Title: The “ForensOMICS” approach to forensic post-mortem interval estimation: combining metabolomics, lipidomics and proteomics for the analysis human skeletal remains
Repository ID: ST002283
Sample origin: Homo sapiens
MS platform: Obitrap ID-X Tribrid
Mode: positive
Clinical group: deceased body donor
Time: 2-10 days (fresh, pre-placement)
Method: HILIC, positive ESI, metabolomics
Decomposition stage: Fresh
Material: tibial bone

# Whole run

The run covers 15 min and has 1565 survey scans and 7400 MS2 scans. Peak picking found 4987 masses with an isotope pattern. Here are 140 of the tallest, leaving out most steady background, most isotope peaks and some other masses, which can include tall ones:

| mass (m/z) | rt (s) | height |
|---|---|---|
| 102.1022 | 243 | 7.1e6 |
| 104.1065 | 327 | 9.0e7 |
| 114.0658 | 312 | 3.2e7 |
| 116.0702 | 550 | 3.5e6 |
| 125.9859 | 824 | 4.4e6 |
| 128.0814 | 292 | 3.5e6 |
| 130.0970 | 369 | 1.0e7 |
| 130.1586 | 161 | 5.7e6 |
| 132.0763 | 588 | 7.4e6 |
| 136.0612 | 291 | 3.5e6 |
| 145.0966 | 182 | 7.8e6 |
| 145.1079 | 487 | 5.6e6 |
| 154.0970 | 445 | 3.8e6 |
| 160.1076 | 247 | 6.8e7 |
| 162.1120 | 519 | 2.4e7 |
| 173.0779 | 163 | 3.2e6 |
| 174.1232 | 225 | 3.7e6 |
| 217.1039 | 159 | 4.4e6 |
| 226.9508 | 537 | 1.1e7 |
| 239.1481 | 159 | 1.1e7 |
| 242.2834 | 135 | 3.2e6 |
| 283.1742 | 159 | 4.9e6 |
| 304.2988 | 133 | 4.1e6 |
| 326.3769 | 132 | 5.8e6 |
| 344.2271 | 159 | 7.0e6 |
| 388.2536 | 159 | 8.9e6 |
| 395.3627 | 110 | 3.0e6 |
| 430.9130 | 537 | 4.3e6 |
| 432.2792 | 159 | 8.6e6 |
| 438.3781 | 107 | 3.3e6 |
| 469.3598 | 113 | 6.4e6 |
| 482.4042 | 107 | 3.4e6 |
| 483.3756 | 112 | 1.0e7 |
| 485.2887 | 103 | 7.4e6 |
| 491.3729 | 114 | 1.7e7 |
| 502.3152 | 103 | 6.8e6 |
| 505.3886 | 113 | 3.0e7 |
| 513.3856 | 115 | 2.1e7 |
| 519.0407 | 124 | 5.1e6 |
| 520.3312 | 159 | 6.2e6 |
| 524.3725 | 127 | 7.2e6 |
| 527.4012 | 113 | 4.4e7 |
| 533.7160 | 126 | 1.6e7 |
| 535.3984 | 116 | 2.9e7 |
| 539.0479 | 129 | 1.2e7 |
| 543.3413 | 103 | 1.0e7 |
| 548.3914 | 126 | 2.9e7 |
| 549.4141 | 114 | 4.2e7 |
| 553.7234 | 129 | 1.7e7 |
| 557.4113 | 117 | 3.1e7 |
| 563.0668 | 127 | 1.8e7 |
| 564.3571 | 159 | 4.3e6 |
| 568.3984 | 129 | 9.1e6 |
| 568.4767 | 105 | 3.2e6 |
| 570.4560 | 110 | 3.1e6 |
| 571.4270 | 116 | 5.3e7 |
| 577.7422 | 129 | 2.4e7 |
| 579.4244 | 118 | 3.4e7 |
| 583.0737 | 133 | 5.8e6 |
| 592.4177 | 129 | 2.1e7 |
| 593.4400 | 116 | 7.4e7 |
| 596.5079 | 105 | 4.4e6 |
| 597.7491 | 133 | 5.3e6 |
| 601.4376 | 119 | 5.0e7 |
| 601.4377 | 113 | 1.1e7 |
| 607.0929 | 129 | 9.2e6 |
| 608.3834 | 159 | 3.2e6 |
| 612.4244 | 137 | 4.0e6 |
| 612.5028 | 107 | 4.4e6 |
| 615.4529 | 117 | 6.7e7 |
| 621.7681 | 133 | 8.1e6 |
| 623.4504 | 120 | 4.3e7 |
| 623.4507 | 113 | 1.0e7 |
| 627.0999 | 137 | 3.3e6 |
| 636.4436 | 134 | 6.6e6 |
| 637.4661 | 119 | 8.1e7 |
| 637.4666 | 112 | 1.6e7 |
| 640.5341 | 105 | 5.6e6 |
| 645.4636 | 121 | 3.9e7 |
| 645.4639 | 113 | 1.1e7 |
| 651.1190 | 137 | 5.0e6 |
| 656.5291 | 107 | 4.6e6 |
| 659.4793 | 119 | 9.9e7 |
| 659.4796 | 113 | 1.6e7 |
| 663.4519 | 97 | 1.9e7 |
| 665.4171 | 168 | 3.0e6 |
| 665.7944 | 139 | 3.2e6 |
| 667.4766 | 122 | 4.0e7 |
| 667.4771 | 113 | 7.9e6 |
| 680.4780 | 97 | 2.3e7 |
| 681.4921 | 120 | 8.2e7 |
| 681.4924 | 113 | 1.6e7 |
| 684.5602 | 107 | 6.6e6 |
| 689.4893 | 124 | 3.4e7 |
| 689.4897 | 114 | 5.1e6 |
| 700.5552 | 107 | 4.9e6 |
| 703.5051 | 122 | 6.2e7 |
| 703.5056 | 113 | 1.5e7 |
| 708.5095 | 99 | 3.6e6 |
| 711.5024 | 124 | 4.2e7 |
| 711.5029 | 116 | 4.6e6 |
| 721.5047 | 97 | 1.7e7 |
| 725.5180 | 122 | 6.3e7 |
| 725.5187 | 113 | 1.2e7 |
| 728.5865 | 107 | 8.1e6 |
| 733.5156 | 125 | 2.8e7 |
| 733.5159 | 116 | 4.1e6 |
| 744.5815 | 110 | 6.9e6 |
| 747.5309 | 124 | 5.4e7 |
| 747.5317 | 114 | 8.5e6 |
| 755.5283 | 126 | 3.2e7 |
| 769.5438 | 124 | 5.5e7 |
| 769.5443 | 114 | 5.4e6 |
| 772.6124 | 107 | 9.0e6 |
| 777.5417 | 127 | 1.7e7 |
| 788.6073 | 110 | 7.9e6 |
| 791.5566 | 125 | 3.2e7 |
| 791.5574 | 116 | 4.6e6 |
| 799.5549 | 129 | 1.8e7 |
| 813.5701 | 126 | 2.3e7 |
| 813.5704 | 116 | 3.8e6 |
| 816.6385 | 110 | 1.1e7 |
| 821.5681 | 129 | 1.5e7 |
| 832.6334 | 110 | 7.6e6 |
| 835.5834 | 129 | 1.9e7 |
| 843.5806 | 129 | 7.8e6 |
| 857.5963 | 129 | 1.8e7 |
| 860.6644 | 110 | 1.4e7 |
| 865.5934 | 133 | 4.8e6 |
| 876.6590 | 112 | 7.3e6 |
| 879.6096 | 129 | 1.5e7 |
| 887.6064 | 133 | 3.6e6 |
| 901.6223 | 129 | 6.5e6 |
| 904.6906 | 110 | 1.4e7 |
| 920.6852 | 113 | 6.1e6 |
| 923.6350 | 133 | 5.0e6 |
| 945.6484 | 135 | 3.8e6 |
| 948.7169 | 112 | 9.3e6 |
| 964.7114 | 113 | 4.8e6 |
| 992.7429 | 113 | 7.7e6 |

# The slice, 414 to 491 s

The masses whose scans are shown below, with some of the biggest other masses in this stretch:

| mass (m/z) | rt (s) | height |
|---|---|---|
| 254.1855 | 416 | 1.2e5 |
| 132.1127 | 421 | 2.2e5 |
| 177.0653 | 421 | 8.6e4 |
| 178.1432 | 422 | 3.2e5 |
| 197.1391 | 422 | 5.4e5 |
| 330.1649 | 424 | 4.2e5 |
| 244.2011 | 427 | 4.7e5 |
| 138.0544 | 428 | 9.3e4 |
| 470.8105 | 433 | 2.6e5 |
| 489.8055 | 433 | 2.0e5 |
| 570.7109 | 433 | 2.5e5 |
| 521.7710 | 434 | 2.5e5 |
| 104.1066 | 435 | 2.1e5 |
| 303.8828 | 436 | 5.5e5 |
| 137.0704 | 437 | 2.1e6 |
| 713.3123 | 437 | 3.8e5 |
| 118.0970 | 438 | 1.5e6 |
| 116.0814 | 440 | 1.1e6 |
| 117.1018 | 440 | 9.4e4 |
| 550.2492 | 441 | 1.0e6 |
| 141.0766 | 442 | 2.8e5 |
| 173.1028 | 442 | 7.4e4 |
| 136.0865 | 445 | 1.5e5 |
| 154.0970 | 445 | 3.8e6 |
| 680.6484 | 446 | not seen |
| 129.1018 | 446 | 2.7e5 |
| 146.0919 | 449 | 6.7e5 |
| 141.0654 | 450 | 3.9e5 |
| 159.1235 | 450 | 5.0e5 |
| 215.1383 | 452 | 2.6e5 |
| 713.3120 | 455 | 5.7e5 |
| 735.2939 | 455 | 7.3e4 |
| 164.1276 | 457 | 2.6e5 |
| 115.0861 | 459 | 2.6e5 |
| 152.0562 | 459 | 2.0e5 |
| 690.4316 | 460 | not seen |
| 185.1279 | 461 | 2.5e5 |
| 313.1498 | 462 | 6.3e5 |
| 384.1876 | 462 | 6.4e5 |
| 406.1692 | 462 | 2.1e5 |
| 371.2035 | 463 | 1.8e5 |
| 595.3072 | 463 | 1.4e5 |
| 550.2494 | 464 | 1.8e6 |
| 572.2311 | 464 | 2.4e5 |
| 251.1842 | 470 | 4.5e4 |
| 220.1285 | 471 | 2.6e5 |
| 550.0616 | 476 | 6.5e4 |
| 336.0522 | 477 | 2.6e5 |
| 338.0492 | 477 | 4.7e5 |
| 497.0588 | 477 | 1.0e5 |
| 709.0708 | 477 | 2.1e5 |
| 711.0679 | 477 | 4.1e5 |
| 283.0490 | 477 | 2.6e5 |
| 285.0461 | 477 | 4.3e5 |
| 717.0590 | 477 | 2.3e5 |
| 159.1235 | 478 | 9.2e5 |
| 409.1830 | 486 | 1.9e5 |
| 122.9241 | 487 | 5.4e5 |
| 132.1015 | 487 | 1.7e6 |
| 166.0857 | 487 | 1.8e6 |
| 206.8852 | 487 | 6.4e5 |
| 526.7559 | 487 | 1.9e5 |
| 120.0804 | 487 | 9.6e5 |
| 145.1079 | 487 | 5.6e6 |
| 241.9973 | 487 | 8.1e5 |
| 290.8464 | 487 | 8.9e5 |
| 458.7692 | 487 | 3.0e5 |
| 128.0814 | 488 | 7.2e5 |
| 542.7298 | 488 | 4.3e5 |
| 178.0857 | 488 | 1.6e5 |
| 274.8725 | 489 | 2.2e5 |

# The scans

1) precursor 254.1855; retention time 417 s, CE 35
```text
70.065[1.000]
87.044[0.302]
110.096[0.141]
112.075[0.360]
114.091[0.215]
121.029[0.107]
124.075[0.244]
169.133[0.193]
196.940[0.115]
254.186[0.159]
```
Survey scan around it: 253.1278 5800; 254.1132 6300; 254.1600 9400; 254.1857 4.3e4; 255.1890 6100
Tentative composition C13H24N3O2+. (p = 0.78).
Peak assignments: 70.065: C4H8N+; 87.044: C4H7O2+; 110.096: C7H12N+; 112.075: C6H10NO+; 114.091: C6H12NO+; 124.075: C7H10NO+; 169.133: C9H17N2O+; 254.186: precursor

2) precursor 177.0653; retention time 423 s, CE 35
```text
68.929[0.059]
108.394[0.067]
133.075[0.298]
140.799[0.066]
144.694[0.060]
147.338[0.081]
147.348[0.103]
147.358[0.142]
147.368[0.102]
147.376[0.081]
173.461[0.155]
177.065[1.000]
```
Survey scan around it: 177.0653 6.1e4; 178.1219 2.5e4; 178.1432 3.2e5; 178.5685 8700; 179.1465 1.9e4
The ion is C9H9N2O2+. A better scan would help confirm this.

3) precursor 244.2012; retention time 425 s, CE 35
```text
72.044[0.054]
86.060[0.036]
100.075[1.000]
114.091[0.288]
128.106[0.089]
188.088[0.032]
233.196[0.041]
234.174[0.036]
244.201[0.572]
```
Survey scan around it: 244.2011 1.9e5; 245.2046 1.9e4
Ion C12H26N3O2+, likely [M+H]+ of C12H25N3O2; structure open. (p = 0.94).
Peak assignments: 72.044: C3H6NO+; 100.075: C5H10NO+; 114.091: C6H12NO+; 128.106: C7H14NO+; 244.201: precursor
Ranked candidates for C12H25N3O2 [M+H]+: CCC(=O)NCCCCNCCCNC(C)=O (in silico) (0.11); CCC(=O)NCCCNCCCCNC(C)=O (in silico) (0.05); something else (0.84)

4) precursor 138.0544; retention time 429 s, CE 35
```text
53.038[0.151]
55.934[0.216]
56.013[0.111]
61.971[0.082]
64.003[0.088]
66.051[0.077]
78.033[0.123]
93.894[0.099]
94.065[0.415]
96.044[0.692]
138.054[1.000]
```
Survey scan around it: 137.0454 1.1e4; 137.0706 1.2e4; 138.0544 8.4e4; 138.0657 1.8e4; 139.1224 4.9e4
The ion is C7H8NO2+. (p = 1.00).
Peak assignments: 53.038: C4H5+; 56.013: C2H2NO+; 78.033: C5H4N+; 94.065: C6H8N+; 96.044: C5H6NO+; 138.054: precursor

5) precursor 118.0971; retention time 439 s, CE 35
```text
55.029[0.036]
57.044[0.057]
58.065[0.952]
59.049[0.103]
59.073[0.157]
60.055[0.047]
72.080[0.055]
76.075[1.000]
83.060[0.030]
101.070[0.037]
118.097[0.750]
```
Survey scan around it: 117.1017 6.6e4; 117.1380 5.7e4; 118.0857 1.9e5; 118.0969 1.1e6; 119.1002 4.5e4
Ion C4H12N3O+, likely [M+H]+ of C4H11N3O; structure open. (p = 0.99). Likely class: Organonitrogen compounds.
Peak assignments: 57.044: C2H5N2+; 58.065: C3H8N+; 59.049: C3H7O+; 76.075: C3H10NO+; 118.097: precursor
Ranked candidates for C4H11N3O [M+H]+: 2-(3-hydroxypropyl)guanidine, N=C(N)NCCCO (0.44); something else (0.56)

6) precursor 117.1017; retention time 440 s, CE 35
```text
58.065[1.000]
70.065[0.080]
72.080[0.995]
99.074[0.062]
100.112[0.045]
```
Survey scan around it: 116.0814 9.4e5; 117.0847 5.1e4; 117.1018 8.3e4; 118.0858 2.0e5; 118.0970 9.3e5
The ion is C5H13N2O+. (p = 1.00).
Peak assignments: 58.065: C3H8N+; 70.065: C4H8N+; 72.080: C4H10N+
Ranked candidates for C5H13N2O [M]+: 2-amino-n,n,n-trimethyl-2-oxoethanaminium, C[N+](C)(C)CC(N)=O (0.12); trimethyl(2-nitrosoethyl)azanium, C[N+](C)(C)CCN=O (0.04); something else (0.84)

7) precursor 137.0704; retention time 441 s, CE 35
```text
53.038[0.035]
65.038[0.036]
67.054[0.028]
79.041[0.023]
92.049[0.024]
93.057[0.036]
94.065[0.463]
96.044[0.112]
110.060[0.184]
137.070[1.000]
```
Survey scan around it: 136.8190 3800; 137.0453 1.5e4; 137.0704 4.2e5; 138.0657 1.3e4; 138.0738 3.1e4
1-Methylnicotinamide, C7H9N2O, [M]+, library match (level 2). SMILES C[n+]1cccc(C(N)=O)c1.
Peak assignments: 53.038: C4H5+; 65.038: C5H5+; 67.054: C5H7+; 92.049: C6H6N+; 94.065: C6H8N+; 96.044: C5H6NO+; 110.060: C6H8NO+; 137.070: precursor

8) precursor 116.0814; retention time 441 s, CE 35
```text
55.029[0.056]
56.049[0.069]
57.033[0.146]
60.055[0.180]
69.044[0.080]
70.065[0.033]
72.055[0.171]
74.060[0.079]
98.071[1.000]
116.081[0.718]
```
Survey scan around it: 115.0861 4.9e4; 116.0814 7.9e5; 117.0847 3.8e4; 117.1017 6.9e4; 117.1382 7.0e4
Level 3: related to the [M+H]+ ion of 3-Guanidinopropionic acid, N=C(N)NCCC(=O)O, with -O (-15.9949 Da). (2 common, 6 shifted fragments) So [M+H]+ of C4H9N3O. The formula is firmer than the structure.
Peak assignments: 56.049: C3H6N+; 57.033: C3H5O+; 74.060: C3H8NO+; 98.071: C4H8N3+; 116.081: precursor

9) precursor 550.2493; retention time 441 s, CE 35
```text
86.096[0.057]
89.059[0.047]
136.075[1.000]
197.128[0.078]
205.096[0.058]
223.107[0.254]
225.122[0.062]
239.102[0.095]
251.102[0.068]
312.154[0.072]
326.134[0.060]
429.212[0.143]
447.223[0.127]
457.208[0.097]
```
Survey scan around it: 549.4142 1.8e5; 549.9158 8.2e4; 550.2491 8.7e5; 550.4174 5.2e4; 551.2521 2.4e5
Ion C25H36N5O9+, likely [M+H]+ of C25H35N5O9; structure open. (p = 0.99). Likely class: Polypeptides.
Peak assignments: 86.096: C5H12N+; 89.059: C4H9O2+; 136.075: C8H10NO+; 197.128: C10H17N2O2+; 205.096: C11H13N2O2+; 223.107: C11H15N2O3+; 225.122: C11H17N2O3+; 239.102: C11H15N2O4+; 251.102: C12H15N2O4+; 312.154: C14H22N3O5+; 326.134: C14H20N3O6+; 457.208: C23H29N4O6+
Ranked candidates for C25H35N5O9 [M+H]+: CC(C)CC(NC(=O)C1CCC(=O)N1)C(=O)NC(CO)C(=O)NC(Cc1ccc(O)cc1)C(=O)NCC(=O)O (in silico) (0.12); CCC(C)C(NC(=O)C1CCC(=O)N1)C(=O)NC(CO)C(=O)NC(Cc1ccc(O)cc1)C(=O)NCC(=O)O (in silico) (0.04); something else (0.84)

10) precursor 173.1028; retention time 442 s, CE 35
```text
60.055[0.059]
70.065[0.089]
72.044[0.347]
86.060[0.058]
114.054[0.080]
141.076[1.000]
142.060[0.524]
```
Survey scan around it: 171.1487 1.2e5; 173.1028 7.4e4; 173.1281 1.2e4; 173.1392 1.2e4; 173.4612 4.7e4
The ion is C6H13N4O2+. (p = 0.99).
Peak assignments: 70.065: C4H8N+; 72.044: C3H6NO+; 86.060: C4H8NO+; 114.054: C5H8NO2+; 141.076: C5H9N4O+; 142.060: C5H8N3O2+

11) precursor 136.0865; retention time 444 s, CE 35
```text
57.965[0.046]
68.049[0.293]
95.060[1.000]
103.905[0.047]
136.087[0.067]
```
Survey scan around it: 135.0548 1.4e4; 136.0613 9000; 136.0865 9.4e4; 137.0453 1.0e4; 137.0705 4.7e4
The ion is C7H10N3+. (p = 1.00).
Peak assignments: 68.049: C4H6N+; 95.060: C5H7N2+; 136.087: precursor

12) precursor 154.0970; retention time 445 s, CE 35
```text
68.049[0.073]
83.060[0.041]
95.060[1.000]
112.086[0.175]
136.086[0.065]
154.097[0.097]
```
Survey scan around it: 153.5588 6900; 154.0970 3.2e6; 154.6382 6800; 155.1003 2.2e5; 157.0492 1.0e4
N-Acetylhistamine, C7H11N3O, [M+H]+, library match (level 2). SMILES CC(O)=NCCc1cnc[nH]1.
Peak assignments: 68.049: C4H6N+; 83.060: C4H7N2+ (piece *Cc1cnc[nH]1); 95.060: C5H7N2+ (piece *CCc1cnc[nH]1); 112.086: C5H10N3+; 136.086: C7H10N3+; 154.097: precursor

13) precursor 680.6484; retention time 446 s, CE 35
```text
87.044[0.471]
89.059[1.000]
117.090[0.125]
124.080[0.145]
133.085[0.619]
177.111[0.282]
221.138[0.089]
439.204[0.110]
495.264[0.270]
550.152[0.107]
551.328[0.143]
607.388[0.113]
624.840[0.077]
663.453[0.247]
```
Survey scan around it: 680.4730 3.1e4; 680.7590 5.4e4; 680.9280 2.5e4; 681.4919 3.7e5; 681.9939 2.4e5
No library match. Formula: undetermined.

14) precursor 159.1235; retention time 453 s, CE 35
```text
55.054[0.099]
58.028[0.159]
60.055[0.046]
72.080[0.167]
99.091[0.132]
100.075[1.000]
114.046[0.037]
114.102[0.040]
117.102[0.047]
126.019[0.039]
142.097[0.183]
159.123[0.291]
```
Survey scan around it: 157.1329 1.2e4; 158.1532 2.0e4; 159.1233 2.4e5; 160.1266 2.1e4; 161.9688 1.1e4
Level 3: related to the [M+H]+ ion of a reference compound, C=CC(=O)NCCCCN=C(N)N, with -C2H2 (-26.0157 Da). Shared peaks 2, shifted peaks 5. Ion C6H15N4O+, neutral C6H14N4O. Suggests C2H2 fewer. Treat the relationship as a lead only.
Peak assignments: 58.028: C2H4NO+; 72.080: C4H10N+; 99.091: C5H11N2+; 100.075: C5H10NO+; 114.102: C5H12N3+; 117.102: C5H13N2O+; 142.097: C6H12N3O+; 159.123: precursor

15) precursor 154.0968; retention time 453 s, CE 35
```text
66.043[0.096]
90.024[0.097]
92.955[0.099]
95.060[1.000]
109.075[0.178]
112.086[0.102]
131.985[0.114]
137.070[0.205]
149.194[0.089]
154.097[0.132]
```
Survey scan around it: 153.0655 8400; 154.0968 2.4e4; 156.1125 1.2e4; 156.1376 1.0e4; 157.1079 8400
Ion C7H12N3O+, likely [M+H]+ of C7H11N3O; structure open. (p = 0.96).
Peak assignments: 95.060: C5H7N2+; 109.075: C6H9N2+; 112.086: C5H10N3+; 137.070: C7H9N2O+; 154.097: precursor
Ranked candidates for C7H11N3O [M+H]+: N-Acetylhistamine, CC(=O)NCCc1c[nH]cn1 (0.33); something else (0.67)

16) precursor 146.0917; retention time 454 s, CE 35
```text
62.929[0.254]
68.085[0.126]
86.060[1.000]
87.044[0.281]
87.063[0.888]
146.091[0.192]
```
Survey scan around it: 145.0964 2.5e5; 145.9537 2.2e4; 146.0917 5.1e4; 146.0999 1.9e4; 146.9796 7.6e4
Ion C5H12N3O2+, likely [M+H]+ of C5H11N3O2; structure open. (p = 0.98).
Peak assignments: 86.060: C4H8NO+; 87.044: C4H7O2+; 146.091: precursor
Ranked candidates for C5H11N3O2 [M+H]+: 4-guanidinobutanoic acid, NC(N)=NCCCC(=O)O (0.25); 4-(hydrazinylmethylideneamino)butanoic acid, NN=CNCCCC(=O)O (0.04); something else (0.71)

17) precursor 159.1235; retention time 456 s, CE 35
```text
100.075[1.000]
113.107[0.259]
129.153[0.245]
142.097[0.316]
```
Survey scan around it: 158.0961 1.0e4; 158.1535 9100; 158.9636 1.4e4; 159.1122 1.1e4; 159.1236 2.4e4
Ion C6H15N4O+, likely [M+H]+ of C6H14N4O; structure open. (p = 0.92).
Peak assignments: 100.075: C5H10NO+; 142.097: C6H12N3O+
Ranked candidates for C6H14N4O [M+H]+: N-[3-(diaminomethylideneamino)propyl]acetamide, CC(=O)NCCCN=C(N)N (0.06); 2-[(4S)-4-amino-5-oxopentyl]guanidine, N=C(N)NCCCC(N)C=O (0.04); CN(C=O)CCCN=C(N)N (in silico) (0.03); N-[4-(diaminomethylideneamino)butyl]formamide, N=C(N)NCCCCNC=O (in silico) (0.03); something else (0.84)

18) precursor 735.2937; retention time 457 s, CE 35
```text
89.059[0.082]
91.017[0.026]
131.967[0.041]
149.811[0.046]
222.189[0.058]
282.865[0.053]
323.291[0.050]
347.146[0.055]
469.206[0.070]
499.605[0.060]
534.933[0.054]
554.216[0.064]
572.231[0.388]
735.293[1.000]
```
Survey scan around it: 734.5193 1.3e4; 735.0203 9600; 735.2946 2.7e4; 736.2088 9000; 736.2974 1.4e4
Formula only (level 4): C43H41F3N4O2S, [M+H]+.
Peak assignments: 131.967: C4HFO2S+•; 572.231: C34H33F3N3S+; 735.293: precursor

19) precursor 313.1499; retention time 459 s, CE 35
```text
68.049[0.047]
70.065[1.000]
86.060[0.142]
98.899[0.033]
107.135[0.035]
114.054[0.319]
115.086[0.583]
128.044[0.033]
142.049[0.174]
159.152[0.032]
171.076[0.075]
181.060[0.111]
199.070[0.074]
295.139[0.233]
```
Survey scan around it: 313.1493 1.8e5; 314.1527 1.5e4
The ion is C13H21N4O5+. (p = 1.00).
Peak assignments: 68.049: C4H6N+; 70.065: C4H8N+; 86.060: C4H8NO+; 114.054: C5H8NO2+; 115.086: C5H11N2O+; 142.049: C6H8NO3+; 171.076: C7H11N2O3+; 181.060: C8H9N2O3+; 199.070: C8H11N2O4+; 295.139: C13H19N4O4+

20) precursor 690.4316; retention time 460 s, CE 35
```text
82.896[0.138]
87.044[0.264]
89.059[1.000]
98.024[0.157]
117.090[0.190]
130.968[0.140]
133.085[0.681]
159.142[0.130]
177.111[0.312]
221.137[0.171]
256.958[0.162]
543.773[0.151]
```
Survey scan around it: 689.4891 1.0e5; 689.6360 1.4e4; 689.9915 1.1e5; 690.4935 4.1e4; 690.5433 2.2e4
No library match. Formula: undetermined.

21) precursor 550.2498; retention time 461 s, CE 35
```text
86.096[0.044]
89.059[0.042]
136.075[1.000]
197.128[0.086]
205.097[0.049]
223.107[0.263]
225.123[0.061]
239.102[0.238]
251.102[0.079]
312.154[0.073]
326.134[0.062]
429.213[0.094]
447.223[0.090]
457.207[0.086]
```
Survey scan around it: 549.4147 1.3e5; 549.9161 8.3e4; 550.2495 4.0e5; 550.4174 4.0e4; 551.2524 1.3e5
Ion C25H36N5O9+, likely [M+H]+ of C25H35N5O9; structure open. (p = 0.99). Likely class: Polypeptides.
Peak assignments: 86.096: C5H12N+; 89.059: C4H9O2+; 136.075: C8H10NO+; 197.128: C10H17N2O2+; 205.097: C11H13N2O2+; 223.107: C11H15N2O3+; 225.123: C11H17N2O3+; 239.102: C11H15N2O4+; 251.102: C12H15N2O4+; 312.154: C14H22N3O5+; 326.134: C14H20N3O6+; 457.207: C23H29N4O6+
Ranked candidates for C25H35N5O9 [M+H]+: CC(C)CC(NC(=O)C1CCC(=O)N1)C(=O)NC(CO)C(=O)NC(Cc1ccc(O)cc1)C(=O)NCC(=O)O (in silico) (0.12); CCC(C)C(NC(=O)C1CCC(=O)N1)C(=O)NC(CO)C(=O)NC(Cc1ccc(O)cc1)C(=O)NCC(=O)O (in silico) (0.04); something else (0.84)

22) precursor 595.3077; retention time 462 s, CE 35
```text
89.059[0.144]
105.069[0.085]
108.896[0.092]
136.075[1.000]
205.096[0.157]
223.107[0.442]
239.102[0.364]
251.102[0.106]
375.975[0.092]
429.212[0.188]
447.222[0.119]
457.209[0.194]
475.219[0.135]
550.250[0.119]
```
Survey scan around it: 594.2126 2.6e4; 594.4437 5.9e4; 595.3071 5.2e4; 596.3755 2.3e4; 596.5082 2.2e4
Ion C27H43N6O9+, likely [M+NH4]+ of C27H39N5O9; structure open. (p = 0.94). Likely class: Polypeptides.
Peak assignments: 89.059: C4H9O2+; 105.069: C8H9+; 136.075: C8H10NO+; 205.096: C11H13N2O2+; 223.107: C11H15N2O3+; 251.102: C12H15N2O4+; 429.212: C22H29N4O5+; 447.222: C22H31N4O6+; 550.250: C25H36N5O9+

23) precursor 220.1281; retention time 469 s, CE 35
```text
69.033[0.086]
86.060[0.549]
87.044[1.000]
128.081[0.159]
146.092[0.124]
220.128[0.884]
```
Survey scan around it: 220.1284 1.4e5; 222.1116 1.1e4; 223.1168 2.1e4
Ion C8H18N3O4+, likely [M+H]+ of C8H17N3O4; structure open. (p = 1.00).
Peak assignments: 69.033: C4H5O+; 86.060: C4H8NO+; 87.044: C4H7O2+; 128.081: C5H10N3O+; 146.092: C5H12N3O2+; 220.128: precursor
Ranked candidates for C8H17N3O4 [M+H]+: NC(N)=NCCCC(=O)OCC(O)CO (in silico) (0.19); NC(N)=NCCCC(=O)OC(CO)CO (in silico) (0.04); something else (0.77)

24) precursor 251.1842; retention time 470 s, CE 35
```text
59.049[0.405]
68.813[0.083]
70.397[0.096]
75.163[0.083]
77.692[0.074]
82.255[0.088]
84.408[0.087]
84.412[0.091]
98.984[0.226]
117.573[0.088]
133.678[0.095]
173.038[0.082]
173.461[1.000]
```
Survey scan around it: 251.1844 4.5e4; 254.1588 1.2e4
Tentative composition C12H27O5+. A better scan would help confirm this. Much of the strong signal is not assigned to this ion.

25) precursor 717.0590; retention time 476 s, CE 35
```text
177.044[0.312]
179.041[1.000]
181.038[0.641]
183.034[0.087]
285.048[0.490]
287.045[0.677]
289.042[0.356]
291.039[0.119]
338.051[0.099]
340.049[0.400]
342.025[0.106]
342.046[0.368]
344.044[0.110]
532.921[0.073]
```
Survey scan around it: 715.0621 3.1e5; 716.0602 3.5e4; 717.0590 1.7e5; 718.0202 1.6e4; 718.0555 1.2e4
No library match. Formula: undetermined.

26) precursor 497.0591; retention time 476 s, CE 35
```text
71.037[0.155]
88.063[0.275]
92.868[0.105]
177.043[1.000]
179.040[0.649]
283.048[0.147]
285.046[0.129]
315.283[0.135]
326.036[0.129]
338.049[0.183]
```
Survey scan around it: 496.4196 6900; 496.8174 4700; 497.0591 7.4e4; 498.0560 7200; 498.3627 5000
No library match. Formula: undetermined.

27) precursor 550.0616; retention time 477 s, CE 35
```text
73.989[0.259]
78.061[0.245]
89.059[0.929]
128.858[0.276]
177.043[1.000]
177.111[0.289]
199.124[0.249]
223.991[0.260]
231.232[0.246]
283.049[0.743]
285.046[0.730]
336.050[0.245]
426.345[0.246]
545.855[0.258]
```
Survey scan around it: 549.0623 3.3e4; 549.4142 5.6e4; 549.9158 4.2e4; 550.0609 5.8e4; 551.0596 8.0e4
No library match. Formula: undetermined. The spectrum may be mixed.

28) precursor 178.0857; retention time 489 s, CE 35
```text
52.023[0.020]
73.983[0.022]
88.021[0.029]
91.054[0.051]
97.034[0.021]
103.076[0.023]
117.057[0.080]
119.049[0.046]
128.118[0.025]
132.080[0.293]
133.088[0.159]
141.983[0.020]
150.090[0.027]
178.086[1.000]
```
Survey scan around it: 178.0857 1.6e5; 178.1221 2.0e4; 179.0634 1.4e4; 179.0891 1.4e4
Ion C10H12NO2+, likely [M+H]+ of C10H11NO2; structure open. (p = 0.78).
Peak assignments: 91.054: C7H7+; 117.057: C8H7N+•; 119.049: C8H7O+; 132.080: C9H10N+; 150.090: C9H12NO+; 178.086: precursor

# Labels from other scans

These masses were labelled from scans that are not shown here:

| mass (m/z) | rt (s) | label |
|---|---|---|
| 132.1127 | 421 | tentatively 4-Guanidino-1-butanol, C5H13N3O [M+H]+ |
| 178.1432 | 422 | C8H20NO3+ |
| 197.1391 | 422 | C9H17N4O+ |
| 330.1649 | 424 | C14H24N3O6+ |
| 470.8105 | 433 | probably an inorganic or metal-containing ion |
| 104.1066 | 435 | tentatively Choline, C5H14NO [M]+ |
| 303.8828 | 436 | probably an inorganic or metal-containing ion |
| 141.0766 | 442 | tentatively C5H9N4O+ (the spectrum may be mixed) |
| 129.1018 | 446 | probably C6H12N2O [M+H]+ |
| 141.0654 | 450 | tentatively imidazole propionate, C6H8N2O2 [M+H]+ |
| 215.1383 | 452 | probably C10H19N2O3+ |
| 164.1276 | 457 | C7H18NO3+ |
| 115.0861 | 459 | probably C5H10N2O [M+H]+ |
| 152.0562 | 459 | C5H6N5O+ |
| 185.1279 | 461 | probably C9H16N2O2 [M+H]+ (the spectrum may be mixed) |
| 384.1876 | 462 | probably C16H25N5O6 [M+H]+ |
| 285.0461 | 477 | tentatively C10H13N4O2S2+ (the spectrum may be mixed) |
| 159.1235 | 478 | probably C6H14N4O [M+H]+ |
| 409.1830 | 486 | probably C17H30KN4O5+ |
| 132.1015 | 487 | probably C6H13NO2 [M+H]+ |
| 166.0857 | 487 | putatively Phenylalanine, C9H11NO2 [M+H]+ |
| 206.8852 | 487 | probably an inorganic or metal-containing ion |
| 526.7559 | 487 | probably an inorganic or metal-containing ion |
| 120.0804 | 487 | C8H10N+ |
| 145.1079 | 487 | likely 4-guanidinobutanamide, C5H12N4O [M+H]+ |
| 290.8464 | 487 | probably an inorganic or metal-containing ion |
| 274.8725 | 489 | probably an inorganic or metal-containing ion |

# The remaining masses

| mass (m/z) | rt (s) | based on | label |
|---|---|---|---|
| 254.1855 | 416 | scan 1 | tentatively C13H24N3O2+ |
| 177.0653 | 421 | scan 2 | probably C9H9N2O2+ |
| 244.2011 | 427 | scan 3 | probably C12H25N3O2 [M+H]+ |
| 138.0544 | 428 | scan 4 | C7H8NO2+ |
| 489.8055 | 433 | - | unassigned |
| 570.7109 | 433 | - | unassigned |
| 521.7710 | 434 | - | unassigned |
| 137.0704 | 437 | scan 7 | putatively 1-Methylnicotinamide, C7H9N2O [M]+ |
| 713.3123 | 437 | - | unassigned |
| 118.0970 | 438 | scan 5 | probably C4H11N3O [M+H]+ |
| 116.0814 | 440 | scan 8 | probably C4H9N3O [M+H]+ |
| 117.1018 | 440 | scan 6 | C5H13N2O+ |
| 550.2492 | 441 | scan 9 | probably C25H35N5O9 [M+H]+ |
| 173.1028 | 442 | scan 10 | C6H13N4O2+ |
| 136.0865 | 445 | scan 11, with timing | probably [M+H-H2O]+ of the molecule that gives 154.0970 (putatively N-Acetylhistamine) |
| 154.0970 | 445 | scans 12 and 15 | putatively N-Acetylhistamine, C7H11N3O [M+H]+ |
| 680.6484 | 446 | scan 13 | unassigned |
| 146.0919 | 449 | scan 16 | probably C5H11N3O2 [M+H]+ |
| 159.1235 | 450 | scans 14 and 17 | probably C6H14N4O [M+H]+ |
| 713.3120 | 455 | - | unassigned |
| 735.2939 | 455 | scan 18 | probably C43H41F3N4O2S [M+H]+ |
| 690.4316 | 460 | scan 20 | unassigned |
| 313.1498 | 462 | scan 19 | C13H21N4O5+ |
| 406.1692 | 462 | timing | probably [M+Na]+ of the molecule that gives 384.1876 (C16H25N5O6) |
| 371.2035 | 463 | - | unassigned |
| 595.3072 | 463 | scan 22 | probably C27H39N5O9 [M+NH4]+ |
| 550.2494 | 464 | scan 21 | probably C25H35N5O9 [M+H]+ |
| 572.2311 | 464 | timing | probably [M+Na]+ of the molecule that gives 550.2494 (C25H35N5O9) |
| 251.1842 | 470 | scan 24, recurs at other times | tentatively C12H27O5+ (the spectrum may be mixed) (perhaps background, or a peak's tail) |
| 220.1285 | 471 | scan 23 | probably C8H17N3O4 [M+H]+ |
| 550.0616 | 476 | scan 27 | unassigned |
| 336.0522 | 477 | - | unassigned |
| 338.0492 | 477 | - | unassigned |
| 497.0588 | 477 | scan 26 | unassigned |
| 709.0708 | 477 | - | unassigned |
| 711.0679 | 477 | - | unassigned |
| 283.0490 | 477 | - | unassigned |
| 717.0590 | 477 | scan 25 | unassigned |
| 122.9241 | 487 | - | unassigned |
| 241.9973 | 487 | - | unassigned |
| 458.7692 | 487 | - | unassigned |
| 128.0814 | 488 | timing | probably [M+H-NH3]+ of the molecule that gives 145.1079 (likely 4-guanidinobutanamide) |
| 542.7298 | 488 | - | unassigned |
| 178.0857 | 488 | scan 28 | probably C10H11NO2 [M+H]+ |

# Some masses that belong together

- At 445 s, 2 masses probably come from one molecule, putatively N-Acetylhistamine (C7H11N3O): 154.0970 [M+H]+ and 136.0865 [M+H-H2O]+.
- At 462 s, 2 masses probably come from one molecule, C16H25N5O6: 384.1876 [M+H]+ and 406.1692 [M+Na]+.
- At 464 s, 2 masses probably come from one molecule, C25H35N5O9: 550.2494 [M+H]+ and 572.2311 [M+Na]+.
- At 487 s, 2 masses probably come from one molecule, likely 4-guanidinobutanamide (C5H12N4O): 145.1079 [M+H]+ and 128.0814 [M+H-NH3]+.